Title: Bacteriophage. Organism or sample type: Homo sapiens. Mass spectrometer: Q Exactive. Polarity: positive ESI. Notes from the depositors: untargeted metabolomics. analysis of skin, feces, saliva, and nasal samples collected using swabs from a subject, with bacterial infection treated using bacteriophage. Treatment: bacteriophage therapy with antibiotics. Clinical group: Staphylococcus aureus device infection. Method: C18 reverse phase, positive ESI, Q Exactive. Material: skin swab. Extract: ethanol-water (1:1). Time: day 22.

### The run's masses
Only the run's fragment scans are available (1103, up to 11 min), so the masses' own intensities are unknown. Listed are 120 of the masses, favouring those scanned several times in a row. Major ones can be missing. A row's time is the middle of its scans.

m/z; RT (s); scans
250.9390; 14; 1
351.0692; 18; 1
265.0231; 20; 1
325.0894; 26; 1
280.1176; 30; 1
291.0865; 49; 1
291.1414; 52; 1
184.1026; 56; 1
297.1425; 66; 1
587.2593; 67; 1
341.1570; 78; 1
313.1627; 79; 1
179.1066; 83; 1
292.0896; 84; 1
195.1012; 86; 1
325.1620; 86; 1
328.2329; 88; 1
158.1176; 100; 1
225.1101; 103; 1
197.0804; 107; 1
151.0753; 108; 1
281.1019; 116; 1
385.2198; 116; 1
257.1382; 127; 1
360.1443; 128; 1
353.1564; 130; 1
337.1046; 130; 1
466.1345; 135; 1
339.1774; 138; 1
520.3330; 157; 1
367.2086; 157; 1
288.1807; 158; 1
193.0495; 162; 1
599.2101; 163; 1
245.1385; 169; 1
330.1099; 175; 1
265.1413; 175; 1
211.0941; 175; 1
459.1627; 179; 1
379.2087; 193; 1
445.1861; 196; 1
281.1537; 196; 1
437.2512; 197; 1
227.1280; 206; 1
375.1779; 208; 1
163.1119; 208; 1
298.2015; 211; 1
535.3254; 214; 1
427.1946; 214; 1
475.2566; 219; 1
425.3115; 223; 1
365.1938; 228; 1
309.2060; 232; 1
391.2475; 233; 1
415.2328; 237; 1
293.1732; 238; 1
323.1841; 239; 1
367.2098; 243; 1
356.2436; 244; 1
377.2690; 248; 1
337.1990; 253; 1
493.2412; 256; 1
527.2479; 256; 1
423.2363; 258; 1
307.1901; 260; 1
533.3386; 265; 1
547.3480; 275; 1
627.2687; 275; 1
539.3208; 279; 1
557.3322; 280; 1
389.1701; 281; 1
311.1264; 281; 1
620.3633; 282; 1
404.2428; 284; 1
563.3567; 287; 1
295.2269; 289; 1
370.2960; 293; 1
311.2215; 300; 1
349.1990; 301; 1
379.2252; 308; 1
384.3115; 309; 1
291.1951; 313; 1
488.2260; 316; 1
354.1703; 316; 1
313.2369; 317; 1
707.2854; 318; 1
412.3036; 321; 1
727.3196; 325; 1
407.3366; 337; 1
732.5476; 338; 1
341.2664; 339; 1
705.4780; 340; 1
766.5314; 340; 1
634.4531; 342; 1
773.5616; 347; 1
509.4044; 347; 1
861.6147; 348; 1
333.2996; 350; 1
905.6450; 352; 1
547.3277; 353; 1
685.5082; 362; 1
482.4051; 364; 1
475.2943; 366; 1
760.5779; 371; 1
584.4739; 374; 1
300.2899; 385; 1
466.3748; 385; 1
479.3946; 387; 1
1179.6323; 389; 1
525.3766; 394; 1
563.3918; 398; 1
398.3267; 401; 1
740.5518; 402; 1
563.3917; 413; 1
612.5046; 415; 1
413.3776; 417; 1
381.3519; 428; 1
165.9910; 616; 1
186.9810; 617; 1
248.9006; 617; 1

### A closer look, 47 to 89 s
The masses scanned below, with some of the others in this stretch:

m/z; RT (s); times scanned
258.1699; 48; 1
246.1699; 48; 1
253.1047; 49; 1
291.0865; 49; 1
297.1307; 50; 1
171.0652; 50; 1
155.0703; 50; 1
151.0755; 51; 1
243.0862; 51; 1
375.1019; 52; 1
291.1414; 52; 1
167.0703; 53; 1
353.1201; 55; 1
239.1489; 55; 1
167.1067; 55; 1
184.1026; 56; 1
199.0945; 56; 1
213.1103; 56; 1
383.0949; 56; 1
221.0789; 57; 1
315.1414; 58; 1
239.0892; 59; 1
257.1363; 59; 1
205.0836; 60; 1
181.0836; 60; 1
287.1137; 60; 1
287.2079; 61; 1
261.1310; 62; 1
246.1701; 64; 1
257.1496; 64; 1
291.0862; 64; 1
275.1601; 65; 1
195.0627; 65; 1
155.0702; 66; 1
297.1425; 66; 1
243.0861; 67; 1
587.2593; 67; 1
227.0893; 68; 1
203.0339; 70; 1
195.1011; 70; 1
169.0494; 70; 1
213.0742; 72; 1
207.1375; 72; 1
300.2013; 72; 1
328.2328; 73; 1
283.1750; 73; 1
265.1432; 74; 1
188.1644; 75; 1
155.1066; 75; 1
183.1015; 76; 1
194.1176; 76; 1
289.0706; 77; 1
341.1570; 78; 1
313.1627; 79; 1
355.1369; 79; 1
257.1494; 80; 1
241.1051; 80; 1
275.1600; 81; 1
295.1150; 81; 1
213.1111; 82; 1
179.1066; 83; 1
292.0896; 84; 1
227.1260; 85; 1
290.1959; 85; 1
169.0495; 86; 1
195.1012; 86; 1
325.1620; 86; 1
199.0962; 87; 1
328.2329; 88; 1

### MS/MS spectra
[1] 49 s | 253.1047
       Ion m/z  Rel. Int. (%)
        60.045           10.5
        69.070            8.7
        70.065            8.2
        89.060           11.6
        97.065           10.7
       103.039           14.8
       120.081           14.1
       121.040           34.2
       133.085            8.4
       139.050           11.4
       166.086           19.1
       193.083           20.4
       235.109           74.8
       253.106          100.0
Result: Mass differences fit C2H4O2 to 193.083. Low-mass fragments fit 120.081 C8H10N+, 103.039 C4H7O3+, 97.065 C6H9O+, 89.060 C4H9O2+, 70.065 C4H8N+, 69.070 C5H9+, 60.045 C2H6NO+. Often a marker: 120.081 (phenylalanine immonium), 89.060 (polyethylene glycol unit); isomers are possible. No confident formula. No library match.

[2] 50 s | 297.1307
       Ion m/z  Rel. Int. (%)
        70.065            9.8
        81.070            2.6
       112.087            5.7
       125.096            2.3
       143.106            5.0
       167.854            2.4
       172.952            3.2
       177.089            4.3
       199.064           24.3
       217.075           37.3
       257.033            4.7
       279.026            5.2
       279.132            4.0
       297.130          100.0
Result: Low-mass fragments fit 143.106 C8H15O2+, 112.087 C5H10N3+, 81.070 C6H9+, 70.065 C4H8N+. Often a marker: 70.065 (proline immonium); isomers are possible. No confident formula. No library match.

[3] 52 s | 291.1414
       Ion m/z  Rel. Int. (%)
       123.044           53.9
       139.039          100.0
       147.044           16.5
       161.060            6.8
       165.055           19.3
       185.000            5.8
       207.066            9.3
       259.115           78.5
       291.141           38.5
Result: Mass differences fit CH4O to 259.115. Candidate ion formulas, none certain: C11H24NaO7+, score 0.58. If right, neutral C11H24O7, [M+Na]+. Under C11H24NaO7+: fragments: 259.115 C10H20NaO6+, 139.039 C7H7O3+, 123.044 C7H7O2+. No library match.

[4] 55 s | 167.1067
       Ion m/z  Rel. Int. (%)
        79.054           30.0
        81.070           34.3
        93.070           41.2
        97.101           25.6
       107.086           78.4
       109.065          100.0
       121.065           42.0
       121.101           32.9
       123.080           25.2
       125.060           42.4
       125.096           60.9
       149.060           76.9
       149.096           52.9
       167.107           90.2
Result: C10H15O2+; most likely C10H14O2 as [M+H]+. No structure assigned. Confidence 0.84.
Annotated peaks:
79.054 C6H7+ (loss of C4H8O2)
81.070 C6H9+ (loss of C4H6O2)
93.070 C7H9+ (loss of C3H6O2)
97.101 C7H13+ (loss of C3H2O2)
107.086 C8H11+ (loss of C2H4O2)
109.065 C7H9O+ (loss of C3H6O)
121.065 C8H9O+ (loss of C2H6O)
121.101 C9H13+ (loss of CH2O2)
123.080 C8H11O+ (loss of C2H4O)
125.060 C7H9O2+ (loss of C3H6)
125.096 C8H13O+ (loss of C2H2O)
149.096 C10H13O+ (loss of H2O)
167.107 precursor

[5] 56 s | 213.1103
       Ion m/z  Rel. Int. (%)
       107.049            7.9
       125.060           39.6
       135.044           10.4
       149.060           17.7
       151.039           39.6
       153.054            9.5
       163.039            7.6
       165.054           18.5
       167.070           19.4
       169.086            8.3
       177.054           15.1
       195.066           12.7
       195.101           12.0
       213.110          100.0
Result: Ion formula probably C9H18NaO4+. This spectrum alone may not be enough to confirm it.

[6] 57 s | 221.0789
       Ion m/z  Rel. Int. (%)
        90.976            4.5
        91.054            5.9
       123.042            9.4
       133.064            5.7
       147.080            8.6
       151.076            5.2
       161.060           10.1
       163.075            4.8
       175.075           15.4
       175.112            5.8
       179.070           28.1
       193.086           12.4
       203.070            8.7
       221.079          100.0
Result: Ion formula probably C10H14NaO4+. This scan alone may not settle the call. Confidence 0.77.
Annotated peaks:
91.054 C7H7+ (loss of C3H7NaO4)
123.042 C5H8NaO2+ (loss of C5H6O2)
133.064 C9H9O+
147.080 C10H11O+
151.076 C9H11O2+ (loss of CH3NaO2)
161.060 C10H9O2+
163.075 C10H11O2+
179.070 C10H11O3+
221.079 precursor

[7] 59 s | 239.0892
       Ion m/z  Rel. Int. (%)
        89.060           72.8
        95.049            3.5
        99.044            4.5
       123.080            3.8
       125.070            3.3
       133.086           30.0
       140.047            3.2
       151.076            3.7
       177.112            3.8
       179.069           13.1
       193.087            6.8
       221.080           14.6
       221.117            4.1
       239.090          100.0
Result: C10H16NaO5+; most likely C10H16O5 as [M+Na]+. No structure assigned. Confidence 0.90.
Annotated peaks:
89.060 C4H9O2+ (loss of C6H7NaO3)
95.049 C6H7O+ (loss of C4H9NaO4)
99.044 C5H7O2+ (loss of C5H9NaO3)
123.080 C8H11O+ (loss of C2H5NaO4)
133.086 C6H13O3+ (loss of C4H3NaO2)
151.076 C9H11O2+
179.069 C8H12NaO3+ (loss of C2H4O2)
239.090 precursor

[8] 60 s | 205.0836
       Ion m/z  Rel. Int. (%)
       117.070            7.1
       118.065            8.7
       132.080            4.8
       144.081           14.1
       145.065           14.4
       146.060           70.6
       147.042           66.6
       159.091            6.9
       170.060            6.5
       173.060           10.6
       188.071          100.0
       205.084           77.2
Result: Ion formula probably C10H14NaO3+. This scan alone may not settle the call. Some main peaks are unassigned, so the spectrum may be mixed.

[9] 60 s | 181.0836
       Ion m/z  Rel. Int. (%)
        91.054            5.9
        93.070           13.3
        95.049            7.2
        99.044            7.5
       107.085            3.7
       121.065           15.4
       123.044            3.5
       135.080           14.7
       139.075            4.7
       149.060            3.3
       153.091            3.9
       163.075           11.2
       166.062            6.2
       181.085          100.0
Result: Ion formula probably C8H14NaO3+. This spectrum alone may not be enough to confirm it. Confidence 0.72.
Annotated peaks:
91.054 C7H7+
93.070 C7H9+
95.049 C6H7O+
99.044 C5H7O2+ (loss of C3H7NaO)
107.085 C8H11+
121.065 C8H9O+
139.075 C8H11O2+
181.085 precursor

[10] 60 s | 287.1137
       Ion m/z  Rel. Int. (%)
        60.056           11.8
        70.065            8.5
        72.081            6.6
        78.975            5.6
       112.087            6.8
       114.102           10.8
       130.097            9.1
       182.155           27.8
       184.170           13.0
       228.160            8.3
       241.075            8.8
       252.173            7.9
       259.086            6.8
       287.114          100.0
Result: Low-mass fragments fit 130.097 C5H12N3O+, 112.087 C5H10N3+, 72.081 C4H10N+, 70.065 C4H8N+. Often a marker: 70.065 (proline immonium); isomers are possible. No confident formula. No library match.

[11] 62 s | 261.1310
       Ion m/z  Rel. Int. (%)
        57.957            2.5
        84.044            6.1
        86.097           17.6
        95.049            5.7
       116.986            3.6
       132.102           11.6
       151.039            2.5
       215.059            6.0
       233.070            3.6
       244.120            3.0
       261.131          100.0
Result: Low-mass fragments fit 132.102 C6H14NO2+, 95.049 C6H7O+, 86.097 C5H12N+, 84.044 C4H6NO+. Often a marker: 86.097 (leucine or isoleucine immonium), 84.044 (glutamate or glutamine fragment); isomers are possible. No confident formula. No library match.

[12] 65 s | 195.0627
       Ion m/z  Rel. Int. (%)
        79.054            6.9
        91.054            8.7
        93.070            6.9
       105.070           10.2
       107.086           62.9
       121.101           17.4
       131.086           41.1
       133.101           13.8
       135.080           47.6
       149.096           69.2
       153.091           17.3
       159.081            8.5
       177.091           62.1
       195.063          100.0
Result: Ion formula probably C8H12NaO4+.

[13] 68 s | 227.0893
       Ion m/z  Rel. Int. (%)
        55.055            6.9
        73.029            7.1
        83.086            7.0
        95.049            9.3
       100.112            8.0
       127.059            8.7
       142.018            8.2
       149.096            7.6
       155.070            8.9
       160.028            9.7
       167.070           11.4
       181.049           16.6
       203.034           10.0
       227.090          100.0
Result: Ion formula probably C9H16NaO5+. This scan alone may not settle the call.

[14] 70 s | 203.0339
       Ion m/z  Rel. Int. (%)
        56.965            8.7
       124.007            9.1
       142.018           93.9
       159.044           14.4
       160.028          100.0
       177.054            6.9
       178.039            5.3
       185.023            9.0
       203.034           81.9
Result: Likely calcium adduct ion: CaC5H11N2O4+. Confidence 0.81.

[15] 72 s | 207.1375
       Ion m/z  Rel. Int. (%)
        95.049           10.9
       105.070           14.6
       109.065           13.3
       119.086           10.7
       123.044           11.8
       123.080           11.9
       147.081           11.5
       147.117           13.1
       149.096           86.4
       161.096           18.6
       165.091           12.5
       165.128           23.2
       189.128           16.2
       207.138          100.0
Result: C13H19O2+; most likely C13H18O2 as [M+H]+. No structure assigned. Confidence 0.78.
Annotated peaks:
95.049 C6H7O+ (loss of C7H12O)
105.070 C8H9+ (loss of C5H10O2)
109.065 C7H9O+ (loss of C6H10O)
119.086 C9H11+ (loss of C4H8O2)
123.044 C7H7O2+ (loss of C6H12)
123.080 C8H11O+ (loss of C5H8O)
147.081 C10H11O+ (loss of C3H8O)
147.117 C11H15+ (loss of C2H4O2)
149.096 C10H13O+ (loss of C3H6O)
161.096 C11H13O+ (loss of C2H6O)
165.091 C10H13O2+ (loss of C3H6)
165.128 C11H17O+ (loss of C2H2O)
189.128 C13H17O+ (loss of H2O)
207.138 precursor
Candidates for C13H18O2 [M+H]+, with the chance of each:
7% 4-Oxo-b-ionone, CC(=O)C=CC1=C(C)C(=O)CCC1(C)C
6% CC1=CCC2(O1)C(C)=CC(=O)CC2(C)C
5% 3,5,5-trimethyl-4-[(E)-3-oxobut-1-enyl]cyclohex-3-en-1-one, CC(=O)C=CC1=C(C)CC(=O)CC1(C)C
82% something else

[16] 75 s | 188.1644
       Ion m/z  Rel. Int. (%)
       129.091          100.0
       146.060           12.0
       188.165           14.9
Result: C10H22NO2+; most likely C10H22NO2 as [M]+. No structure assigned. Confidence 0.89.
Annotated peaks:
129.091 C7H13O2+ (loss of C3H9N)
188.165 precursor
Candidates for C10H22NO2 [M]+, with the chance of each:
19% trimethyl(2-pentanoyloxyethyl)azanium, CCCCC(=O)OCC[N+](C)(C)C
16% trimethyl-[2-(3-methylbutanoyloxy)ethyl]azanium, CC(C)CC(=O)OCC[N+](C)(C)C
65% something else

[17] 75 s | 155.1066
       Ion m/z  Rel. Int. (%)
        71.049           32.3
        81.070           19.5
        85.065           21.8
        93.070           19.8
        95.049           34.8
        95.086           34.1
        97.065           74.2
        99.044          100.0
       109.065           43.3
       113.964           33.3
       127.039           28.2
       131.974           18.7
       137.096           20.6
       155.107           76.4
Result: Ion formula C9H15O2+; adduct and structure open. Confidence 1.00.
Annotated peaks:
71.049 C4H7O+ (loss of C5H8O)
81.070 C6H9+ (loss of C3H6O2)
85.065 C5H9O+ (loss of C4H6O)
93.070 C7H9+ (loss of C2H6O2)
95.049 C6H7O+ (loss of C3H8O)
95.086 C7H11+ (loss of C2H4O2)
97.065 C6H9O+ (loss of C3H6O)
99.044 C5H7O2+ (loss of C4H8)
109.065 C7H9O+ (loss of C2H6O)
137.096 C9H13O+ (loss of H2O)
155.107 precursor

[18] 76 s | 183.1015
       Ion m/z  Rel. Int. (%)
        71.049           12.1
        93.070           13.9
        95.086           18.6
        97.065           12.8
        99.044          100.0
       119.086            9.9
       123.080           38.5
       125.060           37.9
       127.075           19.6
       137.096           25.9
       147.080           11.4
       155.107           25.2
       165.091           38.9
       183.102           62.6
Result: Ion formula C10H15O3+; adduct and structure open. Confidence 1.00.
Annotated peaks:
71.049 C4H7O+ (loss of C6H8O2)
93.070 C7H9+ (loss of C3H6O3)
95.086 C7H11+ (loss of C3H4O3)
97.065 C6H9O+ (loss of C4H6O2)
99.044 C5H7O2+ (loss of C5H8O)
119.086 C9H11+ (loss of CH2O2 + H2O)
123.080 C8H11O+ (loss of C2H4O2)
125.060 C7H9O2+ (loss of C3H6O)
127.075 C7H11O2+ (loss of C3H4O)
137.096 C9H13O+ (loss of CH2O2)
147.080 C10H11O+ (loss of 2 H2O)
155.107 C9H15O2+ (loss of CO)
165.091 C10H13O2+ (loss of H2O)
183.102 precursor

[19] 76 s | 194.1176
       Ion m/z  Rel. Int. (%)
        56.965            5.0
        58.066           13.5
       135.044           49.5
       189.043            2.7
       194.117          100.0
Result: C11H16NO2+; most likely C11H16NO2 as [M]+. No structure assigned. Confidence 0.87.
Annotated peaks:
58.066 C3H8N+ (loss of C8H8O2)
135.044 C8H7O2+ (loss of C3H9N)
194.117 precursor
Candidates for C11H16NO2 [M]+, with the chance of each:
51% (4-carboxyphenyl)methyl-trimethylazanium, C[N+](C)(C)Cc1ccc(C(=O)O)cc1
6% (3-carboxyphenyl)methyl-trimethylazanium, C[N+](C)(C)Cc1cccc(C(=O)O)c1
43% something else

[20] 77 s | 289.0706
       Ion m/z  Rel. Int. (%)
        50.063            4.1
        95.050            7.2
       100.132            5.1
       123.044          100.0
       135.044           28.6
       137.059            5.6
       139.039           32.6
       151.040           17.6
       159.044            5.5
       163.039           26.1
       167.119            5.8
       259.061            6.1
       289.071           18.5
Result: C15H13O6+; most likely C15H12O6 as [M+H]+. No structure assigned. Confidence 0.96.
Annotated peaks:
95.050 C6H7O+ (loss of C9H6O5)
123.044 C7H7O2+ (loss of C8H6O4)
135.044 C8H7O2+ (loss of C7H6O4)
137.059 C8H9O2+ (loss of C7H4O4)
139.039 C7H7O3+ (loss of C8H6O3)
151.040 C8H7O3+ (loss of C7H6O3)
159.044 C10H7O2+ (loss of C5H6O4)
163.039 C9H7O3+ (loss of C6H6O3)
259.061 C14H11O5+ (loss of CH2O)
289.071 precursor
Candidates, with the chance of each:
11% O=C1Cc2c(O)cc(O)cc2OC1c1ccc(O)c(O)c1 as [M+H]+
6% Leucocyanidin, Oc1cc(O)c2c(c1)OC(c1ccc(O)c(O)c1)C(O)C2O as [M+H-H2O]+
83% something else

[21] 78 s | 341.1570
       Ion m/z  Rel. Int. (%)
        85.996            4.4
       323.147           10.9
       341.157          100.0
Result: C15H26NaO7+; most likely C15H26O7 as [M+Na]+. No structure assigned. This scan alone may not settle the call. Confidence 0.86.
Annotated peaks:
323.147 C15H24NaO6+ (loss of H2O)
341.157 precursor

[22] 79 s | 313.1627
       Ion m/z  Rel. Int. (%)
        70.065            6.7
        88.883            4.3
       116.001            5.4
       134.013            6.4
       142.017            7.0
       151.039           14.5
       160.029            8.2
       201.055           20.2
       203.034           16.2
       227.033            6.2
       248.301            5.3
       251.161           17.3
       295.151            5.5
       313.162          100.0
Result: Mass differences fit H2O to 295.151. Low-mass fragments fit 70.065 C4H8N+. Often a marker: 70.065 (proline immonium); isomers are possible. No confident formula. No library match.

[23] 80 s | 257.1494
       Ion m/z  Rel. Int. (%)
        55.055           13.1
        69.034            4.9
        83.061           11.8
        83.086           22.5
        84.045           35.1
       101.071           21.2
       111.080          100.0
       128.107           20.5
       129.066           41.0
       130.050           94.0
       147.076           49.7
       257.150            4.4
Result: Ion formula C12H21N2O4+; adduct and structure open. Confidence 1.00. Likely class: Carboxylic acids and derivatives.
Annotated peaks:
55.055 C4H7+
69.034 C4H5O+ (loss of C8H16N2O3)
83.061 C4H7N2+ (loss of C8H14O4)
83.086 C6H11+ (loss of C6H10N2O4)
84.045 C4H6NO+ (loss of C8H15NO3)
101.071 C4H9N2O+ (loss of C8H12O3)
111.080 C7H11O+ (loss of C5H10N2O3)
128.107 C7H14NO+ (loss of C5H7NO3)
129.066 C5H9N2O2+ (loss of C7H12O2)
130.050 C5H8NO3+ (loss of C7H13NO)
147.076 C5H11N2O3+ (loss of C7H10O)
257.150 precursor

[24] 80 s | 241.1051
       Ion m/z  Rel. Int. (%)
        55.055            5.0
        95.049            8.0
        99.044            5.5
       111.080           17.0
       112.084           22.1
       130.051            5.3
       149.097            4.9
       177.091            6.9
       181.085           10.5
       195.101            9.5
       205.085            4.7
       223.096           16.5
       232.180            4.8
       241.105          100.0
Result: Ion formula probably C10H18NaO5+. This scan alone may not settle the call.

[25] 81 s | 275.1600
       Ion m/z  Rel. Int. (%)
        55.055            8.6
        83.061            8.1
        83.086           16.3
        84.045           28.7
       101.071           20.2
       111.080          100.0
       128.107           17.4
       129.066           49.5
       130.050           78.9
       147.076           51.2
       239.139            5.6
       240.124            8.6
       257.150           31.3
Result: C12H23N2O5+; most likely C12H22N2O5 as [M+H]+. No structure assigned. Confidence 0.99.
Annotated peaks:
55.055 C4H7+
83.061 C4H7N2+ (loss of C8H16O5)
83.086 C6H11+ (loss of C6H12N2O5)
84.045 C4H6NO+ (loss of C8H17NO4)
101.071 C4H9N2O+ (loss of C8H14O4)
111.080 C7H11O+ (loss of C5H12N2O4)
128.107 C7H14NO+ (loss of C5H9NO4)
129.066 C5H9N2O2+ (loss of C7H14O3)
130.050 C5H8NO3+ (loss of C7H15NO2)
147.076 C5H11N2O3+ (loss of C7H12O2)
239.139 C12H19N2O3+ (loss of 2 H2O)
240.124 C12H18NO4+ (loss of H2O + NH3)
257.150 C12H21N2O4+ (loss of H2O)

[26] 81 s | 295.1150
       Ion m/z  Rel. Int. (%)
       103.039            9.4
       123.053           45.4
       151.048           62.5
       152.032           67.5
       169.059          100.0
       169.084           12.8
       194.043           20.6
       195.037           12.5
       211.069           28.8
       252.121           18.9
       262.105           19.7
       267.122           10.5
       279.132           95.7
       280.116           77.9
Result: Low-mass fragments fit 103.039 C4H7O3+. No confident formula. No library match.

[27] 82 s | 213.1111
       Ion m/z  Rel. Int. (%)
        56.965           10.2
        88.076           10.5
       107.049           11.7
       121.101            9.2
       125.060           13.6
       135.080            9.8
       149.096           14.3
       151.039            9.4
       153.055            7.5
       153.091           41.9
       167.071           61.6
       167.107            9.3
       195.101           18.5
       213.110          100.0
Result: Mass differences fit H2O to 195.101, C2H4O2 to 153.091. Low-mass fragments fit 167.107 C10H15O2+, 167.071 C9H11O3+, 149.096 C10H13O+, 135.080 C9H11O+, 125.060 C7H9O2+, 121.101 C9H13+, 107.049 C7H7O+, 88.076 C4H10NO+. No confident formula. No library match.

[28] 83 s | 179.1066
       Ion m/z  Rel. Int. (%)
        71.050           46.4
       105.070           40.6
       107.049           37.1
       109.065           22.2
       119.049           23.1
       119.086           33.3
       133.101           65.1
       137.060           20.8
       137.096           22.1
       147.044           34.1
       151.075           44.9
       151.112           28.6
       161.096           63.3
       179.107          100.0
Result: Ion formula C11H15O2+; adduct and structure open. Confidence 1.00.
Annotated peaks:
71.050 C4H7O+ (loss of C7H8O)
105.070 C8H9+ (loss of C3H6O2)
107.049 C7H7O+ (loss of C4H8O)
109.065 C7H9O+ (loss of C4H6O)
119.049 C8H7O+ (loss of C3H8O)
119.086 C9H11+ (loss of C2H4O2)
133.101 C10H13+ (loss of CH2O2)
137.060 C8H9O2+ (loss of C3H6)
137.096 C9H13O+ (loss of C2H2O)
151.075 C9H11O2+ (loss of C2H4)
151.112 C10H15O+ (loss of CO)
161.096 C11H13O+ (loss of H2O)
179.107 precursor

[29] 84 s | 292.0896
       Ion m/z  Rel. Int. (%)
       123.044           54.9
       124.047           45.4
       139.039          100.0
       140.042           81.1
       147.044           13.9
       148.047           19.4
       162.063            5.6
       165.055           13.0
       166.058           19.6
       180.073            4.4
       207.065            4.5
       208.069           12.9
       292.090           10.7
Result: [M+H]+ of C15H14O6, probably epicatechin, Oc1cc(O)c2c(c1)OC(c1ccc(O)c(O)c1)C(O)C2. What was isolated is the M+1 isotope of that ion. Confidence 0.76.

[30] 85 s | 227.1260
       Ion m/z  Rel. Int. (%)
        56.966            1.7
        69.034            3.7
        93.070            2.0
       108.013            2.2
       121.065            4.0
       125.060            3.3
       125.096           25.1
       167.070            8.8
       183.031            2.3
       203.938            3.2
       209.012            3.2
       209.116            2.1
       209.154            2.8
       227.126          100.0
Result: Low-mass fragments fit 167.070 C9H11O3+, 125.096 C8H13O+, 125.060 C7H9O2+, 121.065 C8H9O+, 93.070 C7H9+. No confident formula. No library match.

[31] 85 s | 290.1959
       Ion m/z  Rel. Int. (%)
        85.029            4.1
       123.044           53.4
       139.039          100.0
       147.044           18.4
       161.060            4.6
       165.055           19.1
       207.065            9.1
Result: No confident formula. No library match.

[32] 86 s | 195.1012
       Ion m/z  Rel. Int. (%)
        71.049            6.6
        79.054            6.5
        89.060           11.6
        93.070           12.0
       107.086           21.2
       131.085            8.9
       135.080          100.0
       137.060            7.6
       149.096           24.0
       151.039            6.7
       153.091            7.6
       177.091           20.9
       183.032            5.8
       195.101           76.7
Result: Ion formula C11H15O3+; adduct and structure open. Confidence 1.00.
Annotated peaks:
71.049 C4H7O+ (loss of C7H8O2)
79.054 C6H7+ (loss of C5H8O3)
93.070 C7H9+ (loss of C4H6O3)
107.086 C8H11+ (loss of C3H4O3)
131.085 C10H11+ (loss of CH2O2 + H2O)
135.080 C9H11O+ (loss of C2H4O2)
137.060 C8H9O2+ (loss of C3H6O)
149.096 C10H13O+ (loss of CH2O2)
151.039 C8H7O3+ (loss of C3H8)
153.091 C9H13O2+ (loss of C2H2O)
177.091 C11H13O2+ (loss of H2O)
195.101 precursor

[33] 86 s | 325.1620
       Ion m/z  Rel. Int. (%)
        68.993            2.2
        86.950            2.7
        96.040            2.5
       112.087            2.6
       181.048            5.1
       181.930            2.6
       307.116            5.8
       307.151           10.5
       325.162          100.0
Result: Ion formula C15H26NaO6+; adduct and structure open. This scan alone may not settle the call.

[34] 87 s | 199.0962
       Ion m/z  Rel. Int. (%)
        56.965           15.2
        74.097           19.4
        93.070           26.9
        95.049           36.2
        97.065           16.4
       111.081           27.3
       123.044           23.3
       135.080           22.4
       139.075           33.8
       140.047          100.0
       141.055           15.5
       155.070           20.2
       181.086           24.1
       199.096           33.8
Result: C10H15O4+; most likely C10H14O4 as [M+H]+. No structure assigned. Confidence 0.84.
Annotated peaks:
93.070 C7H9+ (loss of C3H6O4)
95.049 C6H7O+ (loss of C4H8O3)
97.065 C6H9O+ (loss of C4H6O3)
111.081 C7H11O+ (loss of C3H4O3)
123.044 C7H7O2+ (loss of C3H8O2)
135.080 C9H11O+ (loss of CH2O2 + H2O)
139.075 C8H11O2+ (loss of C2H4O2)
140.047 C7H8O3+•
141.055 C7H9O3+ (loss of C3H6O)
155.070 C8H11O3+ (loss of C2H4O)
181.086 C10H13O3+ (loss of H2O)
199.096 precursor

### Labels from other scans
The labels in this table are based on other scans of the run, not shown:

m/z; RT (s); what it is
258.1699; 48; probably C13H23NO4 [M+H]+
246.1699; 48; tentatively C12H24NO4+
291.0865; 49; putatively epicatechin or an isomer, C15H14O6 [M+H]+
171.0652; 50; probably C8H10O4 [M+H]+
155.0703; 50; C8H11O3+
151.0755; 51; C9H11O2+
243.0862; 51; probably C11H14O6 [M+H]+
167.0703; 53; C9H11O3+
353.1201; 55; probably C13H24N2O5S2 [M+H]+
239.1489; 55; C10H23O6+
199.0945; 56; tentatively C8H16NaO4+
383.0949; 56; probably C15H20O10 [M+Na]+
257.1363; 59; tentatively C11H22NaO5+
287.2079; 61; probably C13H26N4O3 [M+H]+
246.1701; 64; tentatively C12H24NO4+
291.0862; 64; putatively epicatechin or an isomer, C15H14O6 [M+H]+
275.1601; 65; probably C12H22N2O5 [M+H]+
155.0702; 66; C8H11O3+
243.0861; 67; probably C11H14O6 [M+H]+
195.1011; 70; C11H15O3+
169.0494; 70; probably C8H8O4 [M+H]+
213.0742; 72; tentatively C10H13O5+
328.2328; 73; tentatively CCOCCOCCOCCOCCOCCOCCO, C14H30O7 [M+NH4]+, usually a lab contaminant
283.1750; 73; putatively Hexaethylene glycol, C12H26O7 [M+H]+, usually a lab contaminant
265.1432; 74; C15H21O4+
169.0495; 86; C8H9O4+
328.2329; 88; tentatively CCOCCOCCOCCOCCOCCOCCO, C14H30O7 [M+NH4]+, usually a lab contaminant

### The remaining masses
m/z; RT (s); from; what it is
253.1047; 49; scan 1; unlabelled
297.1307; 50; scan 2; unlabelled
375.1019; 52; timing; probably [M+Na]+ of the molecule that gives 353.1201 (C13H24N2O5S2)
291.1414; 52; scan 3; unlabelled
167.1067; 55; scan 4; probably C10H14O2 [M+H]+
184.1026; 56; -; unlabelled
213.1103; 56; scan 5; tentatively C9H18NaO4+
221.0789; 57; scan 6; tentatively C10H14NaO4+
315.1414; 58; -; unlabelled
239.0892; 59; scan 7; probably C10H16O5 [M+Na]+
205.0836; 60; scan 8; tentatively C10H14NaO3+ (the spectrum may be mixed)
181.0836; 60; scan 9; tentatively C8H14NaO3+
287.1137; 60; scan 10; unlabelled
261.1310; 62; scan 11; unlabelled
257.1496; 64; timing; probably [M+H-H2O]+ of the molecule that gives 275.1601 (C12H22N2O5)
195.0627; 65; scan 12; tentatively C8H12NaO4+
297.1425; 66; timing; probably [M+Na]+ of the molecule that gives 275.1601 (C12H22N2O5)
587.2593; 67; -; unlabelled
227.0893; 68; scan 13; tentatively C9H16NaO5+
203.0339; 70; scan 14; probably a calcium adduct ion
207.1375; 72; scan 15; probably C13H18O2 [M+H]+
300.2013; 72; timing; probably [M+NH4]+ of the molecule that gives 283.1750 (putatively Hexaethylene glycol), usually a lab contaminant
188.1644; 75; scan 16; probably C10H22NO2 [M]+
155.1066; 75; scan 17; C9H15O2+
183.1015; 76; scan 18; C10H15O3+
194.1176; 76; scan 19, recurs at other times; probably C11H16NO2 [M]+ (perhaps background, or a peak's tail)
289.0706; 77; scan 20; probably C15H12O6 [M+H]+
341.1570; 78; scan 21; probably C15H26O7 [M+Na]+
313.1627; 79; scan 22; unlabelled
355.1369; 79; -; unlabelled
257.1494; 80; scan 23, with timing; probably [M+H-H2O]+ of the molecule that gives 275.1600 (C12H22N2O5)
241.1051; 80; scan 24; tentatively C10H18NaO5+
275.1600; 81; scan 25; probably C12H22N2O5 [M+H]+
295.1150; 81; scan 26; unlabelled
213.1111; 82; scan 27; unlabelled
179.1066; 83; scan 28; C11H15O2+
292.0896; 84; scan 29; perhaps an isotope peak of C15H15O6+
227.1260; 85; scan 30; unlabelled
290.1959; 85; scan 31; unlabelled
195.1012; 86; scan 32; C11H15O3+
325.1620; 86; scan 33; probably C15H26NaO6+
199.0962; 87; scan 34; probably C10H14O4 [M+H]+

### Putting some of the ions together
- At 55 s, 2 masses probably come from one molecule, C13H24N2O5S2: 353.1201 [M+H]+ and 375.1019 [M+Na]+.
- At 65 s, 3 masses probably come from one molecule, C12H22N2O5: 275.1601 [M+H]+, 297.1425 [M+Na]+ and 257.1496 [M+H-H2O]+.
- At 73 s, 2 masses probably come from one molecule, putatively Hexaethylene glycol (C12H26O7), usually a lab contaminant: 283.1750 [M+H]+ and 300.2013 [M+NH4]+.
- At 81 s, 2 masses probably come from one molecule, C12H22N2O5: 275.1600 [M+H]+ and 257.1494 [M+H-H2O]+.